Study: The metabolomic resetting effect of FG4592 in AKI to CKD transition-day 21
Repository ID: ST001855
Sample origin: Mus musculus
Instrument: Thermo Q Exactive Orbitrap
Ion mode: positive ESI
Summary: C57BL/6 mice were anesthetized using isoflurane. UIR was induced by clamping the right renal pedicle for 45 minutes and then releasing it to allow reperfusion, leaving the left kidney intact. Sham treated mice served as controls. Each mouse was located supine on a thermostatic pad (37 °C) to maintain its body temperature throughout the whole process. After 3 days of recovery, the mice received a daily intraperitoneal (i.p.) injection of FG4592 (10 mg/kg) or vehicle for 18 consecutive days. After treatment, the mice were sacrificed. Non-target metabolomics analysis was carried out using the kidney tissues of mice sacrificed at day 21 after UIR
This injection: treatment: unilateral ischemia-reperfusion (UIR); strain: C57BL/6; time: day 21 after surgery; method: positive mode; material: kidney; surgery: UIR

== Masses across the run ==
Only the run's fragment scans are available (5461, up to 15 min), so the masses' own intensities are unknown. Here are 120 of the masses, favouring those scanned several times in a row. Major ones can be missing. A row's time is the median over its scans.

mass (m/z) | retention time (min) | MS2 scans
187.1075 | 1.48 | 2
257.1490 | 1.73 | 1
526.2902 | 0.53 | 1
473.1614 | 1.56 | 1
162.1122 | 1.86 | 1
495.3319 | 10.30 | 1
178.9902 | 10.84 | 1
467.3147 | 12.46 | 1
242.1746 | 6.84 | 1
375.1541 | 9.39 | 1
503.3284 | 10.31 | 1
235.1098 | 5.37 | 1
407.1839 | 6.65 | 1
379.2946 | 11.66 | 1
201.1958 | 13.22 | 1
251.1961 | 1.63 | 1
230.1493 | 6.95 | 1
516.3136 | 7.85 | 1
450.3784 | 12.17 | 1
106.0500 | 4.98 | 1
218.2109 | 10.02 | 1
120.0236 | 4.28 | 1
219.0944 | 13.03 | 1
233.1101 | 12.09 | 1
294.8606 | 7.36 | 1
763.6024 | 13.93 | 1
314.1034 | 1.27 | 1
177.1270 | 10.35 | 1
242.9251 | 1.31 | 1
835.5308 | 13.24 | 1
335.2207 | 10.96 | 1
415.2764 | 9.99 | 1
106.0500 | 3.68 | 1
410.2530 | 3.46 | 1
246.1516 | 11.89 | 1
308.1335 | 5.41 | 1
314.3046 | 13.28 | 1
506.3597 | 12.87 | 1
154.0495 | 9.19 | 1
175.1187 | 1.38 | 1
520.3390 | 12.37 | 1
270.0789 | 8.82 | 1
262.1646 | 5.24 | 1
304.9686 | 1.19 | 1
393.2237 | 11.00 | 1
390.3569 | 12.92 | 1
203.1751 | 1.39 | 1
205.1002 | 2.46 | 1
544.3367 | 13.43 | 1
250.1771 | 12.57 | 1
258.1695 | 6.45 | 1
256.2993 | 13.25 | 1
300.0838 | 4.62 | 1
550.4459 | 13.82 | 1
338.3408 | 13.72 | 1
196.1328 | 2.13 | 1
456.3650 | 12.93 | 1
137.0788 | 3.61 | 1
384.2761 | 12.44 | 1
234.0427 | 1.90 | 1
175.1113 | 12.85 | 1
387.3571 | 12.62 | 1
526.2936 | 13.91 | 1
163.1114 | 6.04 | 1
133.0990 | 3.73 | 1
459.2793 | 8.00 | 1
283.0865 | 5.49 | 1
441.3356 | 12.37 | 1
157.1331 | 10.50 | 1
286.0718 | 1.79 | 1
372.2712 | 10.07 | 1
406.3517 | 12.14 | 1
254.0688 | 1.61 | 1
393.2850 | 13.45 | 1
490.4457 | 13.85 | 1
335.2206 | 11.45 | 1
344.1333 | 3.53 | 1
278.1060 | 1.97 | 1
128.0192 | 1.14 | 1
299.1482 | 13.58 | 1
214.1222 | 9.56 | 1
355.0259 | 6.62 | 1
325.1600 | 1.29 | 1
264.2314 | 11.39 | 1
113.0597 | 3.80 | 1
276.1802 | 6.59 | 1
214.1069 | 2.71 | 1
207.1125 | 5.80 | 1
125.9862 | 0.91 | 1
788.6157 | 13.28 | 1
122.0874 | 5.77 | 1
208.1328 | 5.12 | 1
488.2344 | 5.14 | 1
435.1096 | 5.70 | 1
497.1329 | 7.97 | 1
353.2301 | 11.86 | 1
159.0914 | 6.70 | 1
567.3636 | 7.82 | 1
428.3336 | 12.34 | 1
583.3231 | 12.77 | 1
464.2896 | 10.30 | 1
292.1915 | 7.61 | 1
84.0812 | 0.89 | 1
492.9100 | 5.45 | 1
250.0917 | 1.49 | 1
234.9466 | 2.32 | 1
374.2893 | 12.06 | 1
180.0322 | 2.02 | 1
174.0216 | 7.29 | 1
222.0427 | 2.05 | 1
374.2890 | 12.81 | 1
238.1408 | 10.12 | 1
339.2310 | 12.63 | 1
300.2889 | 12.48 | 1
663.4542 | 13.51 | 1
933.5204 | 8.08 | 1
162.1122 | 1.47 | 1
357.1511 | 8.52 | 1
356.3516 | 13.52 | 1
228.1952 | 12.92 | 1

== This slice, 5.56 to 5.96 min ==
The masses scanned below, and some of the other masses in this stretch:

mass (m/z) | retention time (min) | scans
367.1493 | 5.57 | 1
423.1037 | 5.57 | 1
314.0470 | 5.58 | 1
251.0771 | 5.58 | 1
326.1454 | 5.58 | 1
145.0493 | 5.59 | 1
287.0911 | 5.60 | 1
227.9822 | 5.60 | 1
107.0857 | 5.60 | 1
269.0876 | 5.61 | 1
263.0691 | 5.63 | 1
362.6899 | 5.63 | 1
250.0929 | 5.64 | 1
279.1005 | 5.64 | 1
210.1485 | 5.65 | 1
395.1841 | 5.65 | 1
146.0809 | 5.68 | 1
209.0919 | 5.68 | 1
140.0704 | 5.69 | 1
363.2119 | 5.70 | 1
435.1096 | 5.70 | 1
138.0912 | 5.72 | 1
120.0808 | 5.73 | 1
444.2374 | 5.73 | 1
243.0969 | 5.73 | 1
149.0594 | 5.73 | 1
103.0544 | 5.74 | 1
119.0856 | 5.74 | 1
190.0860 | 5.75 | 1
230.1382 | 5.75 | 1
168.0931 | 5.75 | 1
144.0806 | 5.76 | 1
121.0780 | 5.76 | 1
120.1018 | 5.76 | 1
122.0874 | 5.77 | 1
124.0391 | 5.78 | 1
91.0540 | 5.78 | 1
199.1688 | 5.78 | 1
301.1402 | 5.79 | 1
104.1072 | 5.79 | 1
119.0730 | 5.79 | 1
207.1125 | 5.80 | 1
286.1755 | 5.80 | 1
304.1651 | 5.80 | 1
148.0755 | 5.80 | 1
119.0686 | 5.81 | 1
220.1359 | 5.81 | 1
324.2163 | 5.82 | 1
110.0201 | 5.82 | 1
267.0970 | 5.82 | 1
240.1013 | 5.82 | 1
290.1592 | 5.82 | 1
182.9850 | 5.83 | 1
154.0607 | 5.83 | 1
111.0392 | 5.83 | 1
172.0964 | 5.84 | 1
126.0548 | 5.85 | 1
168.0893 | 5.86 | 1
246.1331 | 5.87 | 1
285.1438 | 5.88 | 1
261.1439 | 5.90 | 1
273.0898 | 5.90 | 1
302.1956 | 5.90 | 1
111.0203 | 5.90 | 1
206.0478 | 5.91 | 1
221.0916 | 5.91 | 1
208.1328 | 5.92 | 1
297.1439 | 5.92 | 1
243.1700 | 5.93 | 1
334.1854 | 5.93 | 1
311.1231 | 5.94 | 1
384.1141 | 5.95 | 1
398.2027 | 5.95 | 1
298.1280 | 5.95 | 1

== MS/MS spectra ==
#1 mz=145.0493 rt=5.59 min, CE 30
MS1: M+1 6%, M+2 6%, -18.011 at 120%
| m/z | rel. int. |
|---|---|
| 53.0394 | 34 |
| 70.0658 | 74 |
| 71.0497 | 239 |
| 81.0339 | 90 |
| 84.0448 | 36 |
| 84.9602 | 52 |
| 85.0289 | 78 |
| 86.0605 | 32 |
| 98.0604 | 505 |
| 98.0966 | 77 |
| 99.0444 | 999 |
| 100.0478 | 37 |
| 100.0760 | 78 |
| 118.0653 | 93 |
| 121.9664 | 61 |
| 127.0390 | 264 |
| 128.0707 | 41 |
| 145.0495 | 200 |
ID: Ion formula C6H9O4+; adduct and structure open.
Peaks: 71.0497 C4H7O+ loss of C2H2O3; 81.0339 C5H5O+ loss of CH2O2 + H2O; 85.0289 C4H5O2+ loss of C2H4O2; 99.0444 C5H7O2+ loss of CH2O2; 127.0390 C6H7O3+ loss of H2O; 145.0495 precursor

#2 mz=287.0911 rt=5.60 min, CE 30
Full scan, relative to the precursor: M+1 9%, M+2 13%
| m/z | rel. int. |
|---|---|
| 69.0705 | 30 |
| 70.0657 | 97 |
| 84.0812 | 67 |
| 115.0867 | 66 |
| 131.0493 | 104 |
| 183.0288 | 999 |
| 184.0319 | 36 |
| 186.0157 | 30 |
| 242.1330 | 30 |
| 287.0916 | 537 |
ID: Ranked ion formulas (unconfirmed): C16H15O5+ 0.66. Top candidate: [M+H]+ of C16H14O5. Assuming C16H15O5+: peaks explained: 183.0288 C8H7O5+, 131.0493 C9H7O+. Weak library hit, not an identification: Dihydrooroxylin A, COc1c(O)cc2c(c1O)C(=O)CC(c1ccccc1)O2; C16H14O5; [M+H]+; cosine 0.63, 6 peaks.

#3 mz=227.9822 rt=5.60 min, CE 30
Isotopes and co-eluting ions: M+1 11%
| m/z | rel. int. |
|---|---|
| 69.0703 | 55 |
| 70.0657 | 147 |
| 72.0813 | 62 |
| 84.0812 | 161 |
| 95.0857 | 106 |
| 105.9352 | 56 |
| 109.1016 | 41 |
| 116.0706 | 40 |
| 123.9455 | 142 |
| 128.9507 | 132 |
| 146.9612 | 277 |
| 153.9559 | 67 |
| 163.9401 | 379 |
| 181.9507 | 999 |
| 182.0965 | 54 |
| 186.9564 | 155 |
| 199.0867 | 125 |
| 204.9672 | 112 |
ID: Likely inorganic or metal-containing ion.

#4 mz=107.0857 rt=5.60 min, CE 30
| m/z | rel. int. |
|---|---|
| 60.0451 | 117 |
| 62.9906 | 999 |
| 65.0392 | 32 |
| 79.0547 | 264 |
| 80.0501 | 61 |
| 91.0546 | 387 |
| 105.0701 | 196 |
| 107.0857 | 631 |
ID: Ion formula C8H11+; adduct and structure open. The spectrum may be mixed.

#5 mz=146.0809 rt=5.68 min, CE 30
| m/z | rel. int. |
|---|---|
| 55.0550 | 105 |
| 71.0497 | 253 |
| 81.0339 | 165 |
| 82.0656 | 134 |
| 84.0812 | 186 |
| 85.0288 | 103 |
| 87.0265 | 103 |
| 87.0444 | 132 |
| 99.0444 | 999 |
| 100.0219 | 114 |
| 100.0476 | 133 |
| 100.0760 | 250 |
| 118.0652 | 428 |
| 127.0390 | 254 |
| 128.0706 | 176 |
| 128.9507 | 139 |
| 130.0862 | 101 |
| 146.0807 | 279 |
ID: Ion formula C6H12NO3+; adduct and structure open.
Peaks: 55.0550 C4H7+ loss of C2H5NO3; 71.0497 C4H7O+ loss of C2H5NO2; 81.0339 C5H5O+; 82.0656 C5H8N+ loss of CH2O2 + H2O; 84.0812 C5H10N+ loss of CH2O3; 85.0288 C4H5O2+ loss of C2H7NO; 87.0444 C4H7O2+ loss of C2H5NO; 99.0444 C5H7O2+ loss of CH5NO; 100.0760 C5H10NO+ loss of CH2O2; 128.0706 C6H10NO2+ loss of H2O; 146.0807 precursor

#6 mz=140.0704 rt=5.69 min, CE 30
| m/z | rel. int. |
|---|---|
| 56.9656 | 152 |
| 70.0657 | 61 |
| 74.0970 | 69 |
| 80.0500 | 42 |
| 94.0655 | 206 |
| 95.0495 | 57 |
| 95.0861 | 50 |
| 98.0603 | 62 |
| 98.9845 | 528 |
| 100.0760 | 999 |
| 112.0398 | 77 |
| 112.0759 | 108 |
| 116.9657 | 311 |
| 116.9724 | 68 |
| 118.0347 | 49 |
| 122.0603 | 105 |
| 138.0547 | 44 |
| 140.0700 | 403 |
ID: Ion formula C7H10NO2+; adduct and structure open.
Peaks: 70.0657 C4H8N+ loss of C3H2O2; 80.0500 C5H6N+ loss of C2H4O2; 94.0655 C6H8N+ loss of CH2O2; 95.0495 C6H7O+ loss of CH3NO; 98.0603 C5H8NO+ loss of C2H2O; 112.0398 C5H6NO2+ loss of C2H4; 112.0759 C6H10NO+ loss of CO; 122.0603 C7H8NO+ loss of H2O; 140.0700 precursor

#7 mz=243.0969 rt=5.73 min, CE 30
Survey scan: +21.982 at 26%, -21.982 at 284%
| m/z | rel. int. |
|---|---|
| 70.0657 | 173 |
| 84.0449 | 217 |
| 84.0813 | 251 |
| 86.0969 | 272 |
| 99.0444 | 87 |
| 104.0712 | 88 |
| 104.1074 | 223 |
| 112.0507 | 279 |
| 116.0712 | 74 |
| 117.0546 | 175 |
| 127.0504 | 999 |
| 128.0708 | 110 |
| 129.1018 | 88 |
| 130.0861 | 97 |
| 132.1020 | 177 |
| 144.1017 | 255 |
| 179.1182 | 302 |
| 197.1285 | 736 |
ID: Best ion formula, uncertain: C10H15N2O5+.
Peaks: 70.0657 C4H8N+ loss of C6H7NO5; 84.0449 C4H6NO+ loss of C6H9NO4; 84.0813 C5H10N+ loss of C5H5NO5; 86.0969 C5H12N+ loss of C5H3NO5; 99.0444 C5H7O2+ loss of C5H8N2O3; 104.0712 C4H10NO2+ loss of C6H5NO3; 116.0712 C5H10NO2+ loss of C5H5NO3; 117.0546 C5H9O3+ loss of C5H6N2O2; 127.0504 C5H7N2O2+ loss of C5H8O3; 128.0708 C6H10NO2+ loss of C4H5NO3; 129.1018 C6H13N2O+ loss of C4H2O4; 130.0861 C6H12NO2+ loss of C4H3NO3; 144.1017 C7H14NO2+ loss of C3HNO3
Structure candidates for C10H14N2O5 [M+H]+, most likely first: 0.14 Thymidine, Cc1cn(C2CC(O)C(CO)O2)c(=O)[nH]c1=O; 0.03 Cc1cn(CC2COC(CO)O2)c(=O)[nH]c1=O; 0.83 other

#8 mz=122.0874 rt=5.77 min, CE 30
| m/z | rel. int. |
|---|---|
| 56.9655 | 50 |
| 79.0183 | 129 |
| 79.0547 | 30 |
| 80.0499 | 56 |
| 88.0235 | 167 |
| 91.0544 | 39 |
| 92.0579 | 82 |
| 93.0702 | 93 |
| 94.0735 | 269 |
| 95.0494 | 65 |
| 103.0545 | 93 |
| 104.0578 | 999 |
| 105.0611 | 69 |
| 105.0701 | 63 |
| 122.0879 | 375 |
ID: No formula scored well. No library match.

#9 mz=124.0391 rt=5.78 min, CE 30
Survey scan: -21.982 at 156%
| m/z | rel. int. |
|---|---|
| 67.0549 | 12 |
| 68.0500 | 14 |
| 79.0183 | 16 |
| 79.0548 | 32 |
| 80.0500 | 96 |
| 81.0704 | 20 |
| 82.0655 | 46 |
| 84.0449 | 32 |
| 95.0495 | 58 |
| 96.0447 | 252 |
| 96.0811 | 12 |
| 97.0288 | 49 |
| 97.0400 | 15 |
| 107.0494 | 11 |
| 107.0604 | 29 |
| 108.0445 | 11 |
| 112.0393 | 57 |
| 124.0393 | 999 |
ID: Ion formula C6H6NO2+; adduct and structure open.
Peaks: 68.0500 C4H6N+ loss of C2O2; 79.0183 C5H3O+ loss of CH3NO; 80.0500 C5H6N+ loss of CO2; 96.0447 C5H6NO+ loss of CO; 97.0288 C5H5O2+ loss of HCN; 124.0393 precursor

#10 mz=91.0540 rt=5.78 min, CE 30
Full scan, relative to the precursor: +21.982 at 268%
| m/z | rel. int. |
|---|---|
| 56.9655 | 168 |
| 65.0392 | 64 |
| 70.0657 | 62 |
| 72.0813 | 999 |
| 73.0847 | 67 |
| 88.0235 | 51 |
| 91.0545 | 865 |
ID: Ion formula C7H7+; adduct and structure open. Possibly formed in the source.

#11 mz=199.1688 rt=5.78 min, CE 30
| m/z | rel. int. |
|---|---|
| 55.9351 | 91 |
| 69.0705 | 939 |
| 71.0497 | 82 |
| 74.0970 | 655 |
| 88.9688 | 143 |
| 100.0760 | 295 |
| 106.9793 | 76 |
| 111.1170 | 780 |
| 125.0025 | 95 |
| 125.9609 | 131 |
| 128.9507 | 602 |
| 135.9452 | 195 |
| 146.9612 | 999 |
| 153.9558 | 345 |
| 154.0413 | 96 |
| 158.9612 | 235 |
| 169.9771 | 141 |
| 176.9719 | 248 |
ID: Ion formula C12H23O2+; adduct and structure open. Much of the strong signal is not assigned to this ion.

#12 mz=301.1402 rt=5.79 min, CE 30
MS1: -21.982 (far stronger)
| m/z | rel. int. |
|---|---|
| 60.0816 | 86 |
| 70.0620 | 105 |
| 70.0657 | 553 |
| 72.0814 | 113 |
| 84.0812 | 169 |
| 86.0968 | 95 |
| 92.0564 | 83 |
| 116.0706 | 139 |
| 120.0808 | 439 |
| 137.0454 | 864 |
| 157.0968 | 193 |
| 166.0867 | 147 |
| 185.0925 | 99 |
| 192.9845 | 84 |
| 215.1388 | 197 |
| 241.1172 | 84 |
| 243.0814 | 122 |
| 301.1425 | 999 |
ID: Best ion formula, uncertain: C14H17N6O2+.
Peaks: 60.0816 C3H10N+; 70.0657 C4H8N+; 72.0814 C4H10N+; 84.0812 C5H10N+; 86.0968 C5H12N+; 116.0706 C5H10NO2+ loss of C9H7N5; 120.0808 C8H10N+ loss of C6H7N5O2; 137.0454 C5H5N4O+ loss of C9H12N2O; 157.0968 C7H13N2O2+ loss of C7H4N4; 166.0867 C9H12NO2+ loss of C5H5N5; 301.1425 precursor

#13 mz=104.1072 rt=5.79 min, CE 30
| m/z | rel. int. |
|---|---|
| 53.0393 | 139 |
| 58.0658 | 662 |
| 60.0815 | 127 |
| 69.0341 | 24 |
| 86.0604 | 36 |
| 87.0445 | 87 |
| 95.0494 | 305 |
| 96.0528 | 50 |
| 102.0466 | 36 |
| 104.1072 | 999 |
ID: Tentatively Choline, C[N+](C)(C)CCO (C5H14NO, [M]+). The spectrum may be mixed.
Peaks: 53.0393 C4H5+; 58.0658 C3H8N+ loss of C2H6O; 60.0815 C3H10N+ loss of C2H4O; 104.1072 precursor
Structure candidates for C5H14NO [M]+, most likely first: 0.55 Choline, C[N+](C)(C)CCO; 0.45 other

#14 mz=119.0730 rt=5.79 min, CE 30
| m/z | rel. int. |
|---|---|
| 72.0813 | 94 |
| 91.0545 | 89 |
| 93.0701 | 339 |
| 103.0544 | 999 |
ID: By mass alone: 103.0544 C8H7+, 91.0545 C7H7+. No formula scored well. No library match. The spectrum may be mixed.

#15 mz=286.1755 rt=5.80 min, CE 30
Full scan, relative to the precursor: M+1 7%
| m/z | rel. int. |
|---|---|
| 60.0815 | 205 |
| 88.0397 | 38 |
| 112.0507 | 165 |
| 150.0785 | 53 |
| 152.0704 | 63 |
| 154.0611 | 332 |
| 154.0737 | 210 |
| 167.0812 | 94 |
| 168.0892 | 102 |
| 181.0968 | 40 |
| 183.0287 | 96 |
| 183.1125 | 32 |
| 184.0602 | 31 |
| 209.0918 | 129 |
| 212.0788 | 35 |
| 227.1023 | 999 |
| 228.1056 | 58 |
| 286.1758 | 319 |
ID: Best ion formula, uncertain: C13H24N3O4+. The call may need more than this one scan.
Peaks: 60.0815 C3H10N+; 112.0507 C4H6N3O+ loss of C9H18O3; 152.0704 C8H10NO2+ loss of C5H14N2O2; 154.0611 C6H8N3O2+ loss of C7H16O2; 154.0737 C7H10N2O2+•; 167.0812 C8H11N2O2+ loss of C5H13NO2; 168.0892 C8H12N2O2+•; 209.0918 C10H13N2O3+; 227.1023 C10H15N2O4+ loss of C3H9N; 286.1758 precursor
Structure candidates for C13H23N3O4 [M+H]+, most likely first: 0.37 Ala-Val-Pro, CC(N)C(=O)NC(C(=O)N1CCCC1C(=O)O)C(C)C; 0.03 Val-Ala-Pro, CC(NC(=O)C(N)C(C)C)C(=O)N1CCCC1C(=O)O; 0.03 CC(C)CC(N)C(=O)NCC(=O)N1CCCC1C(=O)O; 0.57 other

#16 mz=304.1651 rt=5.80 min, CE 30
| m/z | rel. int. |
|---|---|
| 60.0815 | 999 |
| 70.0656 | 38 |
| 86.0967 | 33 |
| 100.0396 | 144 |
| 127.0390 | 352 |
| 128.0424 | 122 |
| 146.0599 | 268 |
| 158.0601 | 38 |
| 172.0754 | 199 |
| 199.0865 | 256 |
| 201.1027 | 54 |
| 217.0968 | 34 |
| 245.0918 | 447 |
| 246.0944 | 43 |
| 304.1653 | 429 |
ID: Best ion formula, uncertain: C16H22N3O3+.
Peaks: 60.0815 C3H10N+; 100.0396 C4H6NO2+; 127.0390 C6H7O3+ loss of C10H15N3; 146.0599 C9H8NO+ loss of C7H14N2O2; 172.0754 C11H10NO+ loss of C5H12N2O2; 199.0865 C12H11N2O+ loss of C4H11NO2; 201.1027 C12H13N2O+ loss of C4H9NO2; 245.0918 C13H13N2O3+ loss of C3H9N; 304.1653 precursor

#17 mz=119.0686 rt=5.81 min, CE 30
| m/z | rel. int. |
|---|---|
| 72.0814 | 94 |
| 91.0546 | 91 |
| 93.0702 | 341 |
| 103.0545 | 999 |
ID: No formula scored well. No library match. The spectrum may be mixed.

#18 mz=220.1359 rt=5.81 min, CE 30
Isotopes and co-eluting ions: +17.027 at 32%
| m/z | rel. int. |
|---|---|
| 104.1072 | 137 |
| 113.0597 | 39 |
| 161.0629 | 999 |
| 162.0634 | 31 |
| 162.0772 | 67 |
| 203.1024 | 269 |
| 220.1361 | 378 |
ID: Precursor loses C3H9N to 161.0629. By mass alone: 104.1072 C5H14NO+. No formula scored well. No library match.

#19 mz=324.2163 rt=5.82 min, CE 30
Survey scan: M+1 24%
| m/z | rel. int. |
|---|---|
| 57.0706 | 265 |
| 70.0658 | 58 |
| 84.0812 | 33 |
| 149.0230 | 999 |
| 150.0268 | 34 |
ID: Ion C18H30NO4+, likely [M+NH4]+ of C18H26O4; structure open.
Peaks: 57.0706 C4H9+; 149.0230 C8H5O3+

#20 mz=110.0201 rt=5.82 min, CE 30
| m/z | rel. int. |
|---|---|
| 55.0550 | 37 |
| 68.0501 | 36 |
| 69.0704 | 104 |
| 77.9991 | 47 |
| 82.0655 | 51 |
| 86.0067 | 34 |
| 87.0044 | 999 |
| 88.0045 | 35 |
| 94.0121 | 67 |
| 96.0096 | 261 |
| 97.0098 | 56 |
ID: No formula scored well. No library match.

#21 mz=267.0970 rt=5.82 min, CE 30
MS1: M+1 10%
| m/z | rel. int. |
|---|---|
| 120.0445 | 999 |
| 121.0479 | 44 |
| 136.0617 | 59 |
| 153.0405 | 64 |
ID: [M+H]+ of C12H14N2O5, probably Aminobenzoyl-glutamate, Nc1ccc(C(=O)NC(CCC(=O)O)C(=O)O)cc1.
Peaks: 120.0445 C7H6NO+ (piece *C(=O)c1ccc(N)cc1)
Structure candidates for C12H14N2O5 [M+H]+, most likely first: 0.80 Aminobenzoyl-glutamate, Nc1ccc(C(=O)NC(CCC(=O)O)C(=O)O)cc1; 0.20 other

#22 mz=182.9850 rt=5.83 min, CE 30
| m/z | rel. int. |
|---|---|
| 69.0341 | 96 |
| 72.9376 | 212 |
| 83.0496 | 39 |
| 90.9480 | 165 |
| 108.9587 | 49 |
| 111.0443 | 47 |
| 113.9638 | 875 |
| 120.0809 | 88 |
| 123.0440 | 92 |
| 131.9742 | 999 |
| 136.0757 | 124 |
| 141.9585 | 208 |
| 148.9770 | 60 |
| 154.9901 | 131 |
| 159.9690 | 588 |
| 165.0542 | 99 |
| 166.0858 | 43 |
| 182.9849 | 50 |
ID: Likely inorganic or metal-containing ion.

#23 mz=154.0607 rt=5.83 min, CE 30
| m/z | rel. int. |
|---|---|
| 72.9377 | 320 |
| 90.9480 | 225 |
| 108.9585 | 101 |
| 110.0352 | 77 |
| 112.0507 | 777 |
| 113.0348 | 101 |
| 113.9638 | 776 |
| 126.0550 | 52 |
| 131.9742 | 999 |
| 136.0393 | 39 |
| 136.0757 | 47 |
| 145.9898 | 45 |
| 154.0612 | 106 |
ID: Best ion formula, uncertain: C6H8N3O2+. This ion alone may not settle the call. Much of the strong signal is not assigned to this ion.

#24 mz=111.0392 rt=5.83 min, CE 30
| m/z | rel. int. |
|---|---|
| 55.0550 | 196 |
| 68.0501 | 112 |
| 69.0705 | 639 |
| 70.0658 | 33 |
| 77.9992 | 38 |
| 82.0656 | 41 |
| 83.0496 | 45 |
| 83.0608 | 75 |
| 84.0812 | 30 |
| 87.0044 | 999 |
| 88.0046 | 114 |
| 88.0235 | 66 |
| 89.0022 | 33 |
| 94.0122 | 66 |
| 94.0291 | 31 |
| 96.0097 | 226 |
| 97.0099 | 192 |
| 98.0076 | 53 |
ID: No formula scored well. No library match. The spectrum may be mixed.

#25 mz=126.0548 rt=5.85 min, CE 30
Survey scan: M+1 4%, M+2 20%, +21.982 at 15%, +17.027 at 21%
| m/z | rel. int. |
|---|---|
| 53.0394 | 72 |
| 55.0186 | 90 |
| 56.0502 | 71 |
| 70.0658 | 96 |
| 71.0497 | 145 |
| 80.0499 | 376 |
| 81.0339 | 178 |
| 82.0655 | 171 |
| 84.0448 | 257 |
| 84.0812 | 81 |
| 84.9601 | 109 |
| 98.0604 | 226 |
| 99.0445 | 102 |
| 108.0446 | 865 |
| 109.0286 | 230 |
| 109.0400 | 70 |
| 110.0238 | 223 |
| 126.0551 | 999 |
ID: Ion C6H8NO2+, likely [M+H]+ of C6H7NO2; structure open.
Peaks: 53.0394 C4H5+ loss of C2H3NO2; 55.0186 C3H3O+ loss of C3H5NO; 56.0502 C3H6N+ loss of C3H2O2; 70.0658 C4H8N+ loss of C2O2; 71.0497 C4H7O+ loss of C2HNO; 80.0499 C5H6N+ loss of CH2O2; 81.0339 C5H5O+ loss of CH3NO; 82.0655 C5H8N+ loss of CO2; 84.0448 C4H6NO+ loss of C2H2O; 98.0604 C5H8NO+ loss of CO; 99.0445 C5H7O2+ loss of HCN; 108.0446 C6H6NO+ loss of H2O; 109.0286 C6H5O2+ loss of NH3; 110.0238 C5H4NO2+ loss of CH4; 126.0551 precursor
Structure candidates for C6H7NO2 [M+H]+, most likely first: 0.13 4-Aminocatechol, Nc1ccc(O)c(O)c1; 0.03 3-aminobenzene-1,2-diol, Nc1cccc(O)c1O; 0.03 4-aminobenzene-1,3-diol, Nc1ccc(O)cc1O; 0.81 other

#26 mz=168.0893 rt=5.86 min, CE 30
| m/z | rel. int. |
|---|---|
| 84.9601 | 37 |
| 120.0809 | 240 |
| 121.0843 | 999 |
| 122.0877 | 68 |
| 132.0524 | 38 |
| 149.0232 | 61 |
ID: By mass alone: 120.0809 C8H10N+. No formula scored well. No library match. The spectrum may be mixed.

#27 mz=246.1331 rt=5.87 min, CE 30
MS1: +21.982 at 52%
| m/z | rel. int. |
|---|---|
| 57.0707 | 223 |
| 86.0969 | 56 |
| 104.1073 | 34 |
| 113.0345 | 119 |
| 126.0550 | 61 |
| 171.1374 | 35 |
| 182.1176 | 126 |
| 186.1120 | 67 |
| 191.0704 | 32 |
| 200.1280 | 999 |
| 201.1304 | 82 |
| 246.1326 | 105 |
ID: Ion C11H20NO5+, likely [M+H]+ of C11H19NO5; structure open.
Peaks: 57.0707 C4H9+ loss of C7H11NO5; 86.0969 C5H12N+ loss of C6H8O5; 126.0550 C6H8NO2+ loss of C5H12O3; 182.1176 C10H16NO2+ loss of CH2O2 + H2O; 186.1120 C9H16NO3+ loss of C2H4O2; 200.1280 C10H18NO3+ loss of CH2O2; 246.1326 precursor
Structure candidates for C11H19NO5 [M+H]+, most likely first: 0.24 CC(C)CC(C(=O)O)N1CC(O)CC1C(=O)O; 0.05 CCC(C)C(C(=O)O)N1CC(O)CC1C(=O)O (in silico); 0.71 other

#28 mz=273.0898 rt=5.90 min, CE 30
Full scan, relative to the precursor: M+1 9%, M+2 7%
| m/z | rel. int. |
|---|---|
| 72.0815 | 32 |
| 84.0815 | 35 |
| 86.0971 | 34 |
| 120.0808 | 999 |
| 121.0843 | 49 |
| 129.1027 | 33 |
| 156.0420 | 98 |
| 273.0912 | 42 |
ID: Formula C11H16N2O4S ([M+H]+), rings plus double bonds: 5. No structure assigned.
Peaks: 120.0808 C8H10N+ loss of C3H7NO4S; 273.0912 precursor

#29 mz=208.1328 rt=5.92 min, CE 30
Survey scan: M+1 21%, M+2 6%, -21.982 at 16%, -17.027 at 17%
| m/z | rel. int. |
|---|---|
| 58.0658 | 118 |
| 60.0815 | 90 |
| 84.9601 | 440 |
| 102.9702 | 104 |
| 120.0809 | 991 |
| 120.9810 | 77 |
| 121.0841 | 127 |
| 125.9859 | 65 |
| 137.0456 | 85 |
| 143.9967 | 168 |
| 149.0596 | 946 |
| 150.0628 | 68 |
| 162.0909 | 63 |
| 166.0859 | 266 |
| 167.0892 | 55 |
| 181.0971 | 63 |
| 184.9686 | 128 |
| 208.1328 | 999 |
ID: Ion formula C12H18NO2+; adduct and structure open.
Peaks: 58.0658 C3H8N+ loss of C9H10O2; 60.0815 C3H10N+ loss of C9H8O2; 120.0809 C8H10N+ loss of C4H8O2; 149.0596 C9H9O2+ loss of C3H9N; 162.0909 C10H12NO+ loss of C2H6O; 166.0859 C9H12NO2+ loss of C3H6; 208.1328 precursor

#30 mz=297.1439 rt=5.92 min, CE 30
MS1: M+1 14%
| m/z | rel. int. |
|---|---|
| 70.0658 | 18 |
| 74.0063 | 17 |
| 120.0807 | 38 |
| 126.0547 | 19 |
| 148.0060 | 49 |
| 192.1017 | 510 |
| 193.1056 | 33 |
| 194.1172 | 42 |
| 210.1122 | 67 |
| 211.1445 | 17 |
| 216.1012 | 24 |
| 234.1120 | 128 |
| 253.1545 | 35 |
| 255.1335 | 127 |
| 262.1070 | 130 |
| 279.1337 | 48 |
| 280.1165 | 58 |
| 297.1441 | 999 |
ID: Ion formula C14H21N2O5+; adduct and structure open. This ion alone may not settle the call.
Peaks: 120.0807 C8H10N+ loss of C6H11NO5; 192.1017 C11H14NO2+ loss of C3H7NO3; 194.1172 C11H16NO2+ loss of C3H5NO3; 210.1122 C11H16NO3+ loss of C3H5NO2; 234.1120 C13H16NO3+ loss of CH5NO2; 253.1545 C13H21N2O3+ loss of CO2; 255.1335 C12H19N2O4+ loss of C2H2O; 262.1070 C14H16NO4+ loss of H2O + NH3; 279.1337 C14H19N2O4+ loss of H2O; 297.1441 precursor

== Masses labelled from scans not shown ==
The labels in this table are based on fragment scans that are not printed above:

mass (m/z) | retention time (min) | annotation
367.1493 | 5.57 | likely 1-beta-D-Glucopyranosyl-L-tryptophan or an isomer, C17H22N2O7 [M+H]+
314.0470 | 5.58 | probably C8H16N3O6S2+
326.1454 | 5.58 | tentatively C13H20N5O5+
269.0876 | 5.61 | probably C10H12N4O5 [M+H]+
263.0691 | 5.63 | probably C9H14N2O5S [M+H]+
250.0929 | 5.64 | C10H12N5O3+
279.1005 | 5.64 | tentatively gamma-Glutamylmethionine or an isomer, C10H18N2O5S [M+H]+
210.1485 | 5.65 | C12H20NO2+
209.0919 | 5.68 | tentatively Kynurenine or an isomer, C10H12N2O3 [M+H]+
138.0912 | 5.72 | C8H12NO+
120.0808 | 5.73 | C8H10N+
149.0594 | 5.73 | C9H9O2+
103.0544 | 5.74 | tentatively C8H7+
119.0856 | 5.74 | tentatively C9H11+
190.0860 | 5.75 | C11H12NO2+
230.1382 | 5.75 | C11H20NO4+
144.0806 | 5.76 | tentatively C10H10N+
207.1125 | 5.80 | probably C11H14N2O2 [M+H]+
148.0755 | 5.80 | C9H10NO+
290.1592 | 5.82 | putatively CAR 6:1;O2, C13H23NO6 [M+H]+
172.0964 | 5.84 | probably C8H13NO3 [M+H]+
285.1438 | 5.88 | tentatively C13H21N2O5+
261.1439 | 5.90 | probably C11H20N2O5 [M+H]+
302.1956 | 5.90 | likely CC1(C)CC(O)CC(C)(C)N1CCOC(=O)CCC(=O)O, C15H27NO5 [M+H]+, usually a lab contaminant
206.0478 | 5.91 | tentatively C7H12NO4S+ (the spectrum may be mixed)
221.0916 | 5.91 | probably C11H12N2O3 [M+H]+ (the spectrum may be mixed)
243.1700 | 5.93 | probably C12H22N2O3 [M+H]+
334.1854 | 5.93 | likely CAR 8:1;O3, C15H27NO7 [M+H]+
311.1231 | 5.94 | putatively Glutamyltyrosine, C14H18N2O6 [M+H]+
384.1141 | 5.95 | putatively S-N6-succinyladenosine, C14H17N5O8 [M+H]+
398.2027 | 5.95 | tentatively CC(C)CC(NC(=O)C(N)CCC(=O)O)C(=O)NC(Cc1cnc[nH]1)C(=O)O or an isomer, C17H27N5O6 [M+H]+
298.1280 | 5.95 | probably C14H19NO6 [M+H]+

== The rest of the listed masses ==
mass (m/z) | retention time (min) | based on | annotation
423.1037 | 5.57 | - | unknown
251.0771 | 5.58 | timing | probably [M+H-H2O]+ of the molecule that gives 269.0876 (C10H12N4O5)
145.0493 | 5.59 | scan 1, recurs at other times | C6H9O4+ (perhaps background, or a peak's tail)
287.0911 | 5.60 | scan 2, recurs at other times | unknown (perhaps background, or a peak's tail)
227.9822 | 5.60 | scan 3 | probably an inorganic or metal-containing ion
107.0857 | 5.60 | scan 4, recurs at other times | probably C8H11+ (the spectrum may be mixed) (perhaps background, or a peak's tail)
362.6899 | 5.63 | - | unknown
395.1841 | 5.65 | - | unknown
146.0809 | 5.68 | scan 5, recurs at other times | C6H12NO3+ (perhaps background, or a peak's tail)
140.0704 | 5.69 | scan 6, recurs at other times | C7H10NO2+ (perhaps background, or a peak's tail)
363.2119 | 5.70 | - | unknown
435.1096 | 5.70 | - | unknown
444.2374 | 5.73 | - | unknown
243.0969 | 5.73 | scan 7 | tentatively C10H15N2O5+
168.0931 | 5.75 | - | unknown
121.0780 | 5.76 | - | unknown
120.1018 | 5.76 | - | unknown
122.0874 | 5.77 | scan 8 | unknown
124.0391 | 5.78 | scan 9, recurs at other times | C6H6NO2+ (perhaps background, or a peak's tail)
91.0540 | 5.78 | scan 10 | probably C7H7+
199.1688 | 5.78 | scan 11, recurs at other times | probably C12H23O2+ (the spectrum may be mixed) (perhaps background, or a peak's tail)
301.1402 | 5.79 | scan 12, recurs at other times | tentatively C14H17N6O2+ (perhaps background, or a peak's tail)
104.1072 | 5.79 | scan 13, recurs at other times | tentatively Choline, C5H14NO [M]+ (the spectrum may be mixed) (perhaps background, or a peak's tail)
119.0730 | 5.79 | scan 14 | unknown
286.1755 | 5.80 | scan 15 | tentatively C13H24N3O4+
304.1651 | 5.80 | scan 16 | tentatively C16H22N3O3+
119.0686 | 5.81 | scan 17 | unknown
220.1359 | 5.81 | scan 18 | unknown
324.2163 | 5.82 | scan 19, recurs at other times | probably C18H26O4 [M+NH4]+ (perhaps background, or a peak's tail)
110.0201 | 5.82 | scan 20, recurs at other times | unknown (perhaps background, or a peak's tail)
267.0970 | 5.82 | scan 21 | likely Aminobenzoyl-glutamate, C12H14N2O5 [M+H]+
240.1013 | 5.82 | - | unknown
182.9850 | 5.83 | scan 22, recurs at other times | probably an inorganic or metal-containing ion (perhaps background, or a peak's tail)
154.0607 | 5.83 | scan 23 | tentatively C6H8N3O2+ (the spectrum may be mixed)
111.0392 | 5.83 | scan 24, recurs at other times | unknown (perhaps background, or a peak's tail)
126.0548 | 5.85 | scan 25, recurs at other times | probably C6H7NO2 [M+H]+ (perhaps background, or a peak's tail)
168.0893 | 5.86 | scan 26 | unknown
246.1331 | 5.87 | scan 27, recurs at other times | probably C11H19NO5 [M+H]+ (perhaps background, or a peak's tail)
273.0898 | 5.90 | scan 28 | probably C11H16N2O4S [M+H]+
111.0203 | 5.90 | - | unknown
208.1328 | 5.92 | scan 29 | C12H18NO2+
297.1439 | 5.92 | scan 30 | probably C14H21N2O5+

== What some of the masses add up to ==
- At 5.61 min, 2 masses probably come from one molecule, C10H12N4O5: 269.0876 [M+H]+ and 251.0771 [M+H-H2O]+.